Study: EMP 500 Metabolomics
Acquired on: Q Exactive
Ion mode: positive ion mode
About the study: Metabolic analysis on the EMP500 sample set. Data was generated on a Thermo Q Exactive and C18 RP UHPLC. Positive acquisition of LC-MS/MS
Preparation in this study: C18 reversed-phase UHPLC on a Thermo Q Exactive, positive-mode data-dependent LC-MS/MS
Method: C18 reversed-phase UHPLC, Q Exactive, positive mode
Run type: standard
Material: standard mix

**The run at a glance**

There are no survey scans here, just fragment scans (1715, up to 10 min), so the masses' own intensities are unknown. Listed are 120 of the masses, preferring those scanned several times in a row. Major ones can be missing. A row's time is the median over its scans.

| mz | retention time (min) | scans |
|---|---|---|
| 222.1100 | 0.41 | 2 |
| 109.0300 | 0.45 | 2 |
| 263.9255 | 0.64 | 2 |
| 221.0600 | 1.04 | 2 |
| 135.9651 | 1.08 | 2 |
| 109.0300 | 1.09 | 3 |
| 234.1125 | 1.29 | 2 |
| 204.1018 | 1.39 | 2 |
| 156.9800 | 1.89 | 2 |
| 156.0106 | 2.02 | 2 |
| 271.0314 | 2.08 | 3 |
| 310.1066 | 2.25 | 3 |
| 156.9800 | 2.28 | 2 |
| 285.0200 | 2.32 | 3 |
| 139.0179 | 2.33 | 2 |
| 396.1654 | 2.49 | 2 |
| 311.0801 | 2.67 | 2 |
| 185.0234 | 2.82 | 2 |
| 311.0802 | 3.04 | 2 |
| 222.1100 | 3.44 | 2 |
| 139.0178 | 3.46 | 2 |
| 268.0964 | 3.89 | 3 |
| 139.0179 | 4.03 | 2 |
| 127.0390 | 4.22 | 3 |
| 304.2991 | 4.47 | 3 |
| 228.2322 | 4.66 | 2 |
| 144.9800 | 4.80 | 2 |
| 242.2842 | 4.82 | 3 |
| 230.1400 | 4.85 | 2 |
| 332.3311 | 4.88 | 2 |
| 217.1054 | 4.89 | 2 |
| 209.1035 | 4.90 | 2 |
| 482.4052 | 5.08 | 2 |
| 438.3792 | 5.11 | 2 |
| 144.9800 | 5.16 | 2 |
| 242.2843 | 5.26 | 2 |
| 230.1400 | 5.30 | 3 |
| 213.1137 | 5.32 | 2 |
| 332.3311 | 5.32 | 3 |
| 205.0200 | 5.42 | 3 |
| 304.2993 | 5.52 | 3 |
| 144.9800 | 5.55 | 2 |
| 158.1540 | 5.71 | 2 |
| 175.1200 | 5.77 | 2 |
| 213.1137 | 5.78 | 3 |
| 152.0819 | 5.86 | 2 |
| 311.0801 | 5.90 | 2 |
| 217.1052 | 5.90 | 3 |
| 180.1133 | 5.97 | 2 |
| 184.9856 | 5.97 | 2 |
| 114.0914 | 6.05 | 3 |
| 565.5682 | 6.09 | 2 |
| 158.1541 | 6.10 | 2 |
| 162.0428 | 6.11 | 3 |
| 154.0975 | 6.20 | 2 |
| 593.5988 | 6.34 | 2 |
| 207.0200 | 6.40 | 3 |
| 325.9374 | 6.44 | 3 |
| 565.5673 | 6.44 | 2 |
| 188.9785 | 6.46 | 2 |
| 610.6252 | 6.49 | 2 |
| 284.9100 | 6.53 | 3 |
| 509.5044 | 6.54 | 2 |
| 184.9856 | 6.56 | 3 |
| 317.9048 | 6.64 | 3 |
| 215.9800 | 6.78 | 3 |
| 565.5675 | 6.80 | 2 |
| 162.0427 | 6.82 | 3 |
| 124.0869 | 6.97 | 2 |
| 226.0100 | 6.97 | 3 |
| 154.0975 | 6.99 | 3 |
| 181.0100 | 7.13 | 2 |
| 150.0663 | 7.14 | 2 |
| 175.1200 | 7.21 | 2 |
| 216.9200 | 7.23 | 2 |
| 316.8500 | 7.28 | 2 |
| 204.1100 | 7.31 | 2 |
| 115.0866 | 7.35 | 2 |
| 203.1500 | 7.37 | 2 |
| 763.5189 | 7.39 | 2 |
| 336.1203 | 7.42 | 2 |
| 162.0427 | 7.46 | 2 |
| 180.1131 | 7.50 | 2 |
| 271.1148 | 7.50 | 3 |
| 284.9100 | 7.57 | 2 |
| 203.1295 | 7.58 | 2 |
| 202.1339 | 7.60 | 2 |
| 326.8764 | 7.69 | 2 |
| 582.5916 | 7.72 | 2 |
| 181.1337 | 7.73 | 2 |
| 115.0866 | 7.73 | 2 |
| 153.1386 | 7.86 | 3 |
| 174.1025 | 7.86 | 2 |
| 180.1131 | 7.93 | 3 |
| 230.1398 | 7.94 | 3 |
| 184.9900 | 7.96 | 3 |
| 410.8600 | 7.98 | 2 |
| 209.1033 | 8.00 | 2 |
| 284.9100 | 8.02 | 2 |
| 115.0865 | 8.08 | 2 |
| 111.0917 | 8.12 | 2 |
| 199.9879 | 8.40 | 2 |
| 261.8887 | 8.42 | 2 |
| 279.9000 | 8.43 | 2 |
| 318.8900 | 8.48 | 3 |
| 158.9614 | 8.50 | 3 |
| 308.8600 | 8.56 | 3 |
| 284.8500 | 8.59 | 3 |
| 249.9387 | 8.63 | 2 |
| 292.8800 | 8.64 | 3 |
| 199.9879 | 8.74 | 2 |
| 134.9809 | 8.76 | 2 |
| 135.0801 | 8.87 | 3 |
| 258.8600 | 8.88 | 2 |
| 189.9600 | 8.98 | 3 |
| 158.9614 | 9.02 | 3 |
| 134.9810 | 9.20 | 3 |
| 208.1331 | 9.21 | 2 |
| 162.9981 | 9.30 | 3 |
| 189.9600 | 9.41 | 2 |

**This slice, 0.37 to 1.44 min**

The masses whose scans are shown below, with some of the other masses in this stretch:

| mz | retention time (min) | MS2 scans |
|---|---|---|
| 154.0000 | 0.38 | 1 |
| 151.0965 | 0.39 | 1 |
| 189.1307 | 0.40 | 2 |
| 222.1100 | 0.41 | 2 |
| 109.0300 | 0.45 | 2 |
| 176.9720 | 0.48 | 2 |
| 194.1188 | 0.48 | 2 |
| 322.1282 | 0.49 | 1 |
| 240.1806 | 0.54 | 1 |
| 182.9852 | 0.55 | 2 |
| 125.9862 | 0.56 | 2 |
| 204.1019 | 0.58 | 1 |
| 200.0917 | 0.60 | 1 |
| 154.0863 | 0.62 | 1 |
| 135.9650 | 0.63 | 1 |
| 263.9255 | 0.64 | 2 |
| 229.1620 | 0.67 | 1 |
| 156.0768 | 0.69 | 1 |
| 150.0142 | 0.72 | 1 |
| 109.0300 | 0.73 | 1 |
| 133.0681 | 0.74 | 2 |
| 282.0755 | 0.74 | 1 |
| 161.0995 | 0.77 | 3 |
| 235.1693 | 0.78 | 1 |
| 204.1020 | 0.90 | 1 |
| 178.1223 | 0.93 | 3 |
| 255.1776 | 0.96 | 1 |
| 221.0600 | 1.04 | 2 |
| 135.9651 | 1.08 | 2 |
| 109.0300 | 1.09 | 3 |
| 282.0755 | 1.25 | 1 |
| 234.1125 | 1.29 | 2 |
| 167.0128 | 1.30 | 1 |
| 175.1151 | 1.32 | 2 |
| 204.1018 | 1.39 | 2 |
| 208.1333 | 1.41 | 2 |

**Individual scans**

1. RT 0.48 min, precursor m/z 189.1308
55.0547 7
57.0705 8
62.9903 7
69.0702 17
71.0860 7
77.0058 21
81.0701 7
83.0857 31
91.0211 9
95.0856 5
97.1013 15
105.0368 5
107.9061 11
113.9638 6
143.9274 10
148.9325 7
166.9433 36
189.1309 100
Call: C10H21OS+; most likely C10H20OS as [M+H]+. No structure assigned. Confidence 0.73.
Peak assignments:
  189.1309: C10H21OS+ (precursor)
  105.0368: C4H9OS+ (C6H12 lost)
  97.1013: C7H13+ (C3H8OS lost)
  95.0856: C7H11+
  91.0211: C3H7OS+ (C7H14 lost)
  83.0857: C6H11+
  81.0701: C6H9+
  77.0058: C2H5OS+
  71.0860: C5H11+
  69.0702: C5H9+
  62.9903: CH3OS+
  57.0705: C4H9+
  55.0547: C4H7+

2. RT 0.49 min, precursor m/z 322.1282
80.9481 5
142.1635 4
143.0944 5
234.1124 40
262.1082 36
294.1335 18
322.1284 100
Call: C16H20NO6+; most likely C16H19NO6 as [M+H]+. No structure assigned. Confidence 0.96.
Peak assignments:
  322.1284: C16H20NO6+ (precursor)
  294.1335: C15H20NO5+ (CO lost)
  262.1082: C14H16NO4+ (C2H4O2 lost)
  234.1124: C13H16NO3+ (C3H4O3 lost)

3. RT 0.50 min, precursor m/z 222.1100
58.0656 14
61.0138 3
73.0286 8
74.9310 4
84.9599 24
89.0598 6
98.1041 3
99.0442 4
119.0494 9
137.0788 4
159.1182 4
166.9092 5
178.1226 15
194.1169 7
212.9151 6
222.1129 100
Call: C12H16NO3+; most likely C12H15NO3 as [M+H]+. No structure assigned. Confidence 0.80.
Peak assignments:
  222.1129: C12H16NO3+ (precursor)
  194.1169: C11H16NO2+ (CO lost)
  178.1226: C11H16NO+ (CO2 lost)
  119.0494: C8H7O+
  99.0442: C5H7O2+
  73.0286: C3H5O2+
  58.0656: C3H8N+

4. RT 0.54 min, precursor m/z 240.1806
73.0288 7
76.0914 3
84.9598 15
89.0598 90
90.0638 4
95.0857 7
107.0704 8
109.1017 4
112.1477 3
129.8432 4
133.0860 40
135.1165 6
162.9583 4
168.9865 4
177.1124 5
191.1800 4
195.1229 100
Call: Tentatively 3,6,9,12-Tetraoxatetradecan-1-ol, CCOCCOCCOCCOCCO (C10H22O5, [M+NH4]+). Confidence 0.52. Class: Organooxygen compounds.
Peak assignments:
  195.1229: C8H19O5+ (C2H7N lost)
  177.1124: C8H17O4+
  107.0704: C4H11O3+
  95.0857: C7H11+
  89.0598: C4H9O2+
  73.0288: C3H5O2+
Possible structures for C10H22O5 [M+NH4]+ (probability):
  3,6,9,12-Tetraoxatetradecan-1-ol, CCOCCOCCOCCOCCO: 0.52
  none of these: 0.48

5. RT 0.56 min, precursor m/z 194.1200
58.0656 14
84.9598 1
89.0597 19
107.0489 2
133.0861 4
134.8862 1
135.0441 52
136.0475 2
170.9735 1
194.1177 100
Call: C11H16NO2+; most likely C11H15NO2 as [M+H]+. No structure assigned. Confidence 0.84.
Peak assignments:
  194.1177: C11H16NO2+ (precursor)
  135.0441: C8H7O2+ (C3H9N lost)
  58.0656: C3H8N+
Possible structures for C11H15NO2 [M+H]+ (probability):
  Butyl 4-aminobenzoate, CCCCOC(=O)c1ccc(N)cc1: 0.20
  pentyl pyridine-4-carboxylate, CCCCCOC(=O)c1ccncc1: 0.04
  none of these: 0.76

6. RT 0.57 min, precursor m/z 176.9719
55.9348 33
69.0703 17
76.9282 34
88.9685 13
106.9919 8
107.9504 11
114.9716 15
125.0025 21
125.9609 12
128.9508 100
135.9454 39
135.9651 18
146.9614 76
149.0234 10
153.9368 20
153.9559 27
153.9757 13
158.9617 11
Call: Likely inorganic or metal-containing ion. Confidence 0.80.

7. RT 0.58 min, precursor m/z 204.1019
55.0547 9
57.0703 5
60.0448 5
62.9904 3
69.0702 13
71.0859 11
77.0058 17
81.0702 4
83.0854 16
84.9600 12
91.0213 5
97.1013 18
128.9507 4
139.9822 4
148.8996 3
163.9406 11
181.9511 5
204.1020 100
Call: Tentative composition C12H14NO2+.

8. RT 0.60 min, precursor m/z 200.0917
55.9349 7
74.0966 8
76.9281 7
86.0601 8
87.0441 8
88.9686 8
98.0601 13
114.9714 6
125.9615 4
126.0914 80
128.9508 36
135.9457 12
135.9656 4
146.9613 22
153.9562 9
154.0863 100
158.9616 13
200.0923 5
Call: C9H14NO4+; most likely C9H13NO4 as [M+H]+. No structure assigned. Confidence 0.75.
Peak assignments:
  200.0923: C9H14NO4+ (precursor)
  154.0863: C8H12NO2+ (CH2O2 lost)
  126.0914: C7H12NO+ (C2H2O3 lost)
  98.0601: C5H8NO+
  87.0441: C4H7O2+
  86.0601: C4H8NO+
Possible structures for C9H13NO4 [M+H]+ (probability):
  4-(2,6-dioxopiperidin-1-yl)butanoic acid, O=C(O)CCCN1C(=O)CCCC1=O: 0.12
  none of these: 0.88

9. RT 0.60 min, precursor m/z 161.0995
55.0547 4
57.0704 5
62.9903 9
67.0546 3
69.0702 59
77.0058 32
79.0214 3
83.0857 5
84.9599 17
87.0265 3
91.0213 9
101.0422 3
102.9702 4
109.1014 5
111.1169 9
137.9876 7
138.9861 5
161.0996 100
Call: C8H17OS+; most likely C8H16OS as [M+H]+. No structure assigned. Confidence 0.84.
Peak assignments:
  161.0996: C8H17OS+ (precursor)
  111.1169: C8H15+ (H2OS lost)
  109.1014: C8H13+
  101.0422: C5H9S+ (C3H8O lost)
  91.0213: C3H7OS+ (C5H10 lost)
  87.0265: C4H7S+ (C4H10O lost)
  83.0857: C6H11+ (C2H6OS lost)
  79.0214: C2H7OS+ (C6H10 lost)
  77.0058: C2H5OS+ (C6H12 lost)
  69.0702: C5H9+ (C3H8OS lost)
  67.0546: C5H7+
  62.9903: CH3OS+ (C7H14 lost)
  57.0704: C4H9+
  55.0547: C4H7+
Possible structures for C8H16OS [M+H]+ (probability):
  1-sulfinyloctane, CCCCCCCC=S=O: 0.22
  3-butyl-1-oxido-2,3,4,5-tetrahydrothiophen-1-ium, CCCCC1CC[S+]([O-])C1: 0.04
  2,4,6-trimethylthiane 1-oxide, CC1CC(C)S(=O)C(C)C1: 0.04
  none of these: 0.70

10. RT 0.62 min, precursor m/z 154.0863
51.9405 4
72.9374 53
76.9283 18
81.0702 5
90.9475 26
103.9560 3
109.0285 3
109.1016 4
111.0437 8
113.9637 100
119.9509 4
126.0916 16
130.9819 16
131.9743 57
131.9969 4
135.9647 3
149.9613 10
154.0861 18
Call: Tentative composition C8H12NO2+. Another ion of the same compound would help confirm this. Much of the strong signal is not assigned to this ion.

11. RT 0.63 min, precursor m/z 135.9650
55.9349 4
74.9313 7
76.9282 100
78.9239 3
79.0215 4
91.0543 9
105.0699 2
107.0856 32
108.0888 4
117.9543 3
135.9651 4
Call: Likely inorganic or metal-containing ion. This scan alone may not settle the call. Confidence 0.78.

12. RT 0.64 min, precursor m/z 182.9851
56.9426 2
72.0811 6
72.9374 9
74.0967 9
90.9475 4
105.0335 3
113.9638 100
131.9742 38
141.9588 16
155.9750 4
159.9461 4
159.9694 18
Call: Likely inorganic or metal-containing ion. Confidence 0.80.

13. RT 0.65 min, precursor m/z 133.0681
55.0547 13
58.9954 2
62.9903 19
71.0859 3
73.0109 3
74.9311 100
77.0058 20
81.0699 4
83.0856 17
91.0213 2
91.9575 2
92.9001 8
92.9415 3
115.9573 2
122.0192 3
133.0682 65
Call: Tentative composition C6H13OS+.

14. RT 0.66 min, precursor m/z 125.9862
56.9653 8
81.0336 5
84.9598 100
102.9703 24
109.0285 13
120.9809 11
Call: Reads as calcium adduct ion (CaC3H4NO2+). Confidence 0.65.

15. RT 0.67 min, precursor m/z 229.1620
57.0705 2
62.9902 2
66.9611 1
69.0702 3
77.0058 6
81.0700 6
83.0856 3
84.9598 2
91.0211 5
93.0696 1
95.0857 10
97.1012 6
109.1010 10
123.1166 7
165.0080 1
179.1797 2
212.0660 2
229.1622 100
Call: C13H25OS+; most likely C13H24OS as [M+H]+. No structure assigned. Confidence 0.86.
Peak assignments:
  229.1622: C13H25OS+ (precursor)
  179.1797: C13H23+ (H2OS lost)
  123.1166: C9H15+
  109.1010: C8H13+
  97.1012: C7H13+
  95.0857: C7H11+
  93.0696: C7H9+
  91.0211: C3H7OS+
  83.0856: C6H11+
  81.0700: C6H9+
  77.0058: C2H5OS+
  69.0702: C5H9+
  62.9902: CH3OS+
  57.0705: C4H9+

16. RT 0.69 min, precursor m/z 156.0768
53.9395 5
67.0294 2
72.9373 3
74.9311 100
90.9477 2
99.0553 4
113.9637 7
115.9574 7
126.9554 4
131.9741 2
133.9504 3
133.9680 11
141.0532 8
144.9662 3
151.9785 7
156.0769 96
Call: Tentative composition C6H10N3O2+. This scan alone may not settle the call. Much of the strong signal is not assigned to this ion.

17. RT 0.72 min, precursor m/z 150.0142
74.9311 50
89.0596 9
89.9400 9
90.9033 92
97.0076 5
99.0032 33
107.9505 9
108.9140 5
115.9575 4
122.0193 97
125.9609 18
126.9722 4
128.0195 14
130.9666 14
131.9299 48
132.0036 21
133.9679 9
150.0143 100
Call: Precursor loses H2O to 132.0036, CO to 122.0193.

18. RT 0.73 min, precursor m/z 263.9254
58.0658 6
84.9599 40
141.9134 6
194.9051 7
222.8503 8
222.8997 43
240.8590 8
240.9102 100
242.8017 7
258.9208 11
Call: Likely inorganic or metal-containing ion. Confidence 0.80.

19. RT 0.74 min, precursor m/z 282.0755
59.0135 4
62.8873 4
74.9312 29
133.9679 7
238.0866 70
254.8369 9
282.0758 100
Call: Tentative composition C16H12NO4+. Confidence 0.83.
Peak assignments:
  282.0758: C16H12NO4+ (precursor)
  238.0866: C15H12NO2+ (CO2 lost)
  59.0135: C2H3O2+

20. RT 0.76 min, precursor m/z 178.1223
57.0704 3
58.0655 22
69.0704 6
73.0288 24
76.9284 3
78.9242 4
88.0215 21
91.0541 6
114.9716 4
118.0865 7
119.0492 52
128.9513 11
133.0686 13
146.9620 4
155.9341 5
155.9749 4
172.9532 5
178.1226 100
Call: The ion is C11H16NO+. Confidence 1.00.
Peak assignments:
  178.1226: C11H16NO+ (precursor)
  119.0492: C8H7O+ (C3H9N lost)
  91.0541: C7H7+ (C4H9NO lost)
  69.0704: C5H9+
  58.0655: C3H8N+
  57.0704: C4H9+
Possible structures for C11H16NO [M]+ (probability):
  trimethyl(phenacyl)azanium, C[N+](C)(C)CC(=O)c1ccccc1: 0.40
  (2-formylphenyl)methyl-trimethylazanium, C[N+](C)(C)Cc1ccccc1C=O: 0.14
  (3-formylphenyl)methyl-trimethylazanium, C[N+](C)(C)Cc1cccc(C=O)c1: 0.10
  (4-formylphenyl)methyl-trimethylazanium, C[N+](C)(C)Cc1ccc(C=O)cc1: 0.03
  none of these: 0.33

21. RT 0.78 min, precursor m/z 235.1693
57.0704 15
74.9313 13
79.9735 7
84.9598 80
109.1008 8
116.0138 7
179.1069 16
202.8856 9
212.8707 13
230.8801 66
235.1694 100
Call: Tentative composition C15H23O2+. Much of the strong signal is not assigned to this ion.

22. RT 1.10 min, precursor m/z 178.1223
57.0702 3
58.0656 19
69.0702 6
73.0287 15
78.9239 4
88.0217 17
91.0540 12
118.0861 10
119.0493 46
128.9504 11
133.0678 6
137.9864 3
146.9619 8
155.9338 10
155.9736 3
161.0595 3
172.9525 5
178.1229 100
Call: The ion is C11H16NO+. Confidence 1.00.
Peak assignments:
  178.1229: C11H16NO+ (precursor)
  119.0493: C8H7O+ (C3H9N lost)
  91.0540: C7H7+ (C4H9NO lost)
  69.0702: C5H9+
  58.0656: C3H8N+
  57.0702: C4H9+
Possible structures for C11H16NO [M]+ (probability):
  trimethyl(phenacyl)azanium, C[N+](C)(C)CC(=O)c1ccccc1: 0.40
  (2-formylphenyl)methyl-trimethylazanium, C[N+](C)(C)Cc1ccccc1C=O: 0.14
  (3-formylphenyl)methyl-trimethylazanium, C[N+](C)(C)Cc1cccc(C=O)c1: 0.10
  (4-formylphenyl)methyl-trimethylazanium, C[N+](C)(C)Cc1ccc(C=O)cc1: 0.03
  none of these: 0.33

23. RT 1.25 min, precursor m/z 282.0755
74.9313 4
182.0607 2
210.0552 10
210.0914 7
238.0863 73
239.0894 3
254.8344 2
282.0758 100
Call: The ion is C16H12NO4+. Confidence 0.98.
Peak assignments:
  282.0758: C16H12NO4+ (precursor)
  238.0863: C15H12NO2+ (CO2 lost)
  210.0914: C14H12NO+ (C2O3 lost)
  210.0552: C13H8NO2+ (C3H4O2 lost)

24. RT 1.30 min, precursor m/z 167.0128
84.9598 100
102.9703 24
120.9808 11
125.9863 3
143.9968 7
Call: Likely inorganic or metal-containing ion. Confidence 0.80.

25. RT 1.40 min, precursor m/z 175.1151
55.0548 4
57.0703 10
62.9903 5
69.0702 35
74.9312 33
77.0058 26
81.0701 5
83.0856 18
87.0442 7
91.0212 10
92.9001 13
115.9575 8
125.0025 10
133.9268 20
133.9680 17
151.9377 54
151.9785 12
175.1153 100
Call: Tentative composition C9H19OS+.

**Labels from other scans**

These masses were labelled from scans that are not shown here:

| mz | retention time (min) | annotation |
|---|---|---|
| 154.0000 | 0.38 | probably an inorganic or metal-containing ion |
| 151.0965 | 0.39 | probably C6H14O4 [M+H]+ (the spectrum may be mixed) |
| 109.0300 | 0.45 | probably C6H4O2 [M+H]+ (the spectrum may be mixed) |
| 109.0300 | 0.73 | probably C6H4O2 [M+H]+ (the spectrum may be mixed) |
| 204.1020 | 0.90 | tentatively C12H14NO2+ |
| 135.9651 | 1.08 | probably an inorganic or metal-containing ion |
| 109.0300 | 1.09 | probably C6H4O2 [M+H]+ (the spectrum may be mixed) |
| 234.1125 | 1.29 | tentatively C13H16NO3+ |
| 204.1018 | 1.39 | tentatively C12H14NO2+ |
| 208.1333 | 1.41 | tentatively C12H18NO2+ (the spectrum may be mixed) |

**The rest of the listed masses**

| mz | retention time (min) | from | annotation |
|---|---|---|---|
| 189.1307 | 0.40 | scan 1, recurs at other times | probably C10H20OS [M+H]+ (perhaps background, or a peak's tail) |
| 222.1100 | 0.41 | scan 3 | probably C12H15NO3 [M+H]+ |
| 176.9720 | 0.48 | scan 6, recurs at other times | probably an inorganic or metal-containing ion (perhaps background, or a peak's tail) |
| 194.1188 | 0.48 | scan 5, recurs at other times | probably C11H15NO2 [M+H]+ (perhaps background, or a peak's tail) |
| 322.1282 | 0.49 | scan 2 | probably C16H19NO6 [M+H]+ |
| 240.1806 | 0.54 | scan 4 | tentatively 3,6,9,12-Tetraoxatetradecan-1-ol, C10H22O5 [M+NH4]+, usually a lab contaminant |
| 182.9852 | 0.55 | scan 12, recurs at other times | probably an inorganic or metal-containing ion (perhaps background, or a peak's tail) |
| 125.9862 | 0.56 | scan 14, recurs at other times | probably a calcium adduct ion (perhaps background, or a peak's tail) |
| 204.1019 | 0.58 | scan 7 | tentatively C12H14NO2+ |
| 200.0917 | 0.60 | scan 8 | probably C9H13NO4 [M+H]+ |
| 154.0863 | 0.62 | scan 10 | tentatively C8H12NO2+ (the spectrum may be mixed) |
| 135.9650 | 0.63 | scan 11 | probably an inorganic or metal-containing ion |
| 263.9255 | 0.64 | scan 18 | probably an inorganic or metal-containing ion |
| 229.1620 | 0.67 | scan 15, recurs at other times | probably C13H24OS [M+H]+ (perhaps background, or a peak's tail) |
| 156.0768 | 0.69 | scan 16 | tentatively C6H10N3O2+ (the spectrum may be mixed) |
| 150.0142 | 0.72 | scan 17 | unlabelled |
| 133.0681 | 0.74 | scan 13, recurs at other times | tentatively C6H13OS+ (perhaps background, or a peak's tail) |
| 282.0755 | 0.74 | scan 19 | tentatively C16H12NO4+ |
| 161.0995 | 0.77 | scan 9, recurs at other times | probably C8H16OS [M+H]+ (perhaps background, or a peak's tail) |
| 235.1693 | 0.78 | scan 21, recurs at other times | tentatively C15H23O2+ (the spectrum may be mixed) (perhaps background, or a peak's tail) |
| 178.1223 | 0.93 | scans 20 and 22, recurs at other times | C11H16NO+ (perhaps background, or a peak's tail) |
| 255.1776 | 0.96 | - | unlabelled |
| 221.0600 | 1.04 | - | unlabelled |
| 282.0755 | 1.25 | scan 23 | C16H12NO4+ |
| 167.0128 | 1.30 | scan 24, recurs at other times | probably an inorganic or metal-containing ion (perhaps background, or a peak's tail) |
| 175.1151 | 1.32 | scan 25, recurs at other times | tentatively C9H19OS+ (perhaps background, or a peak's tail) |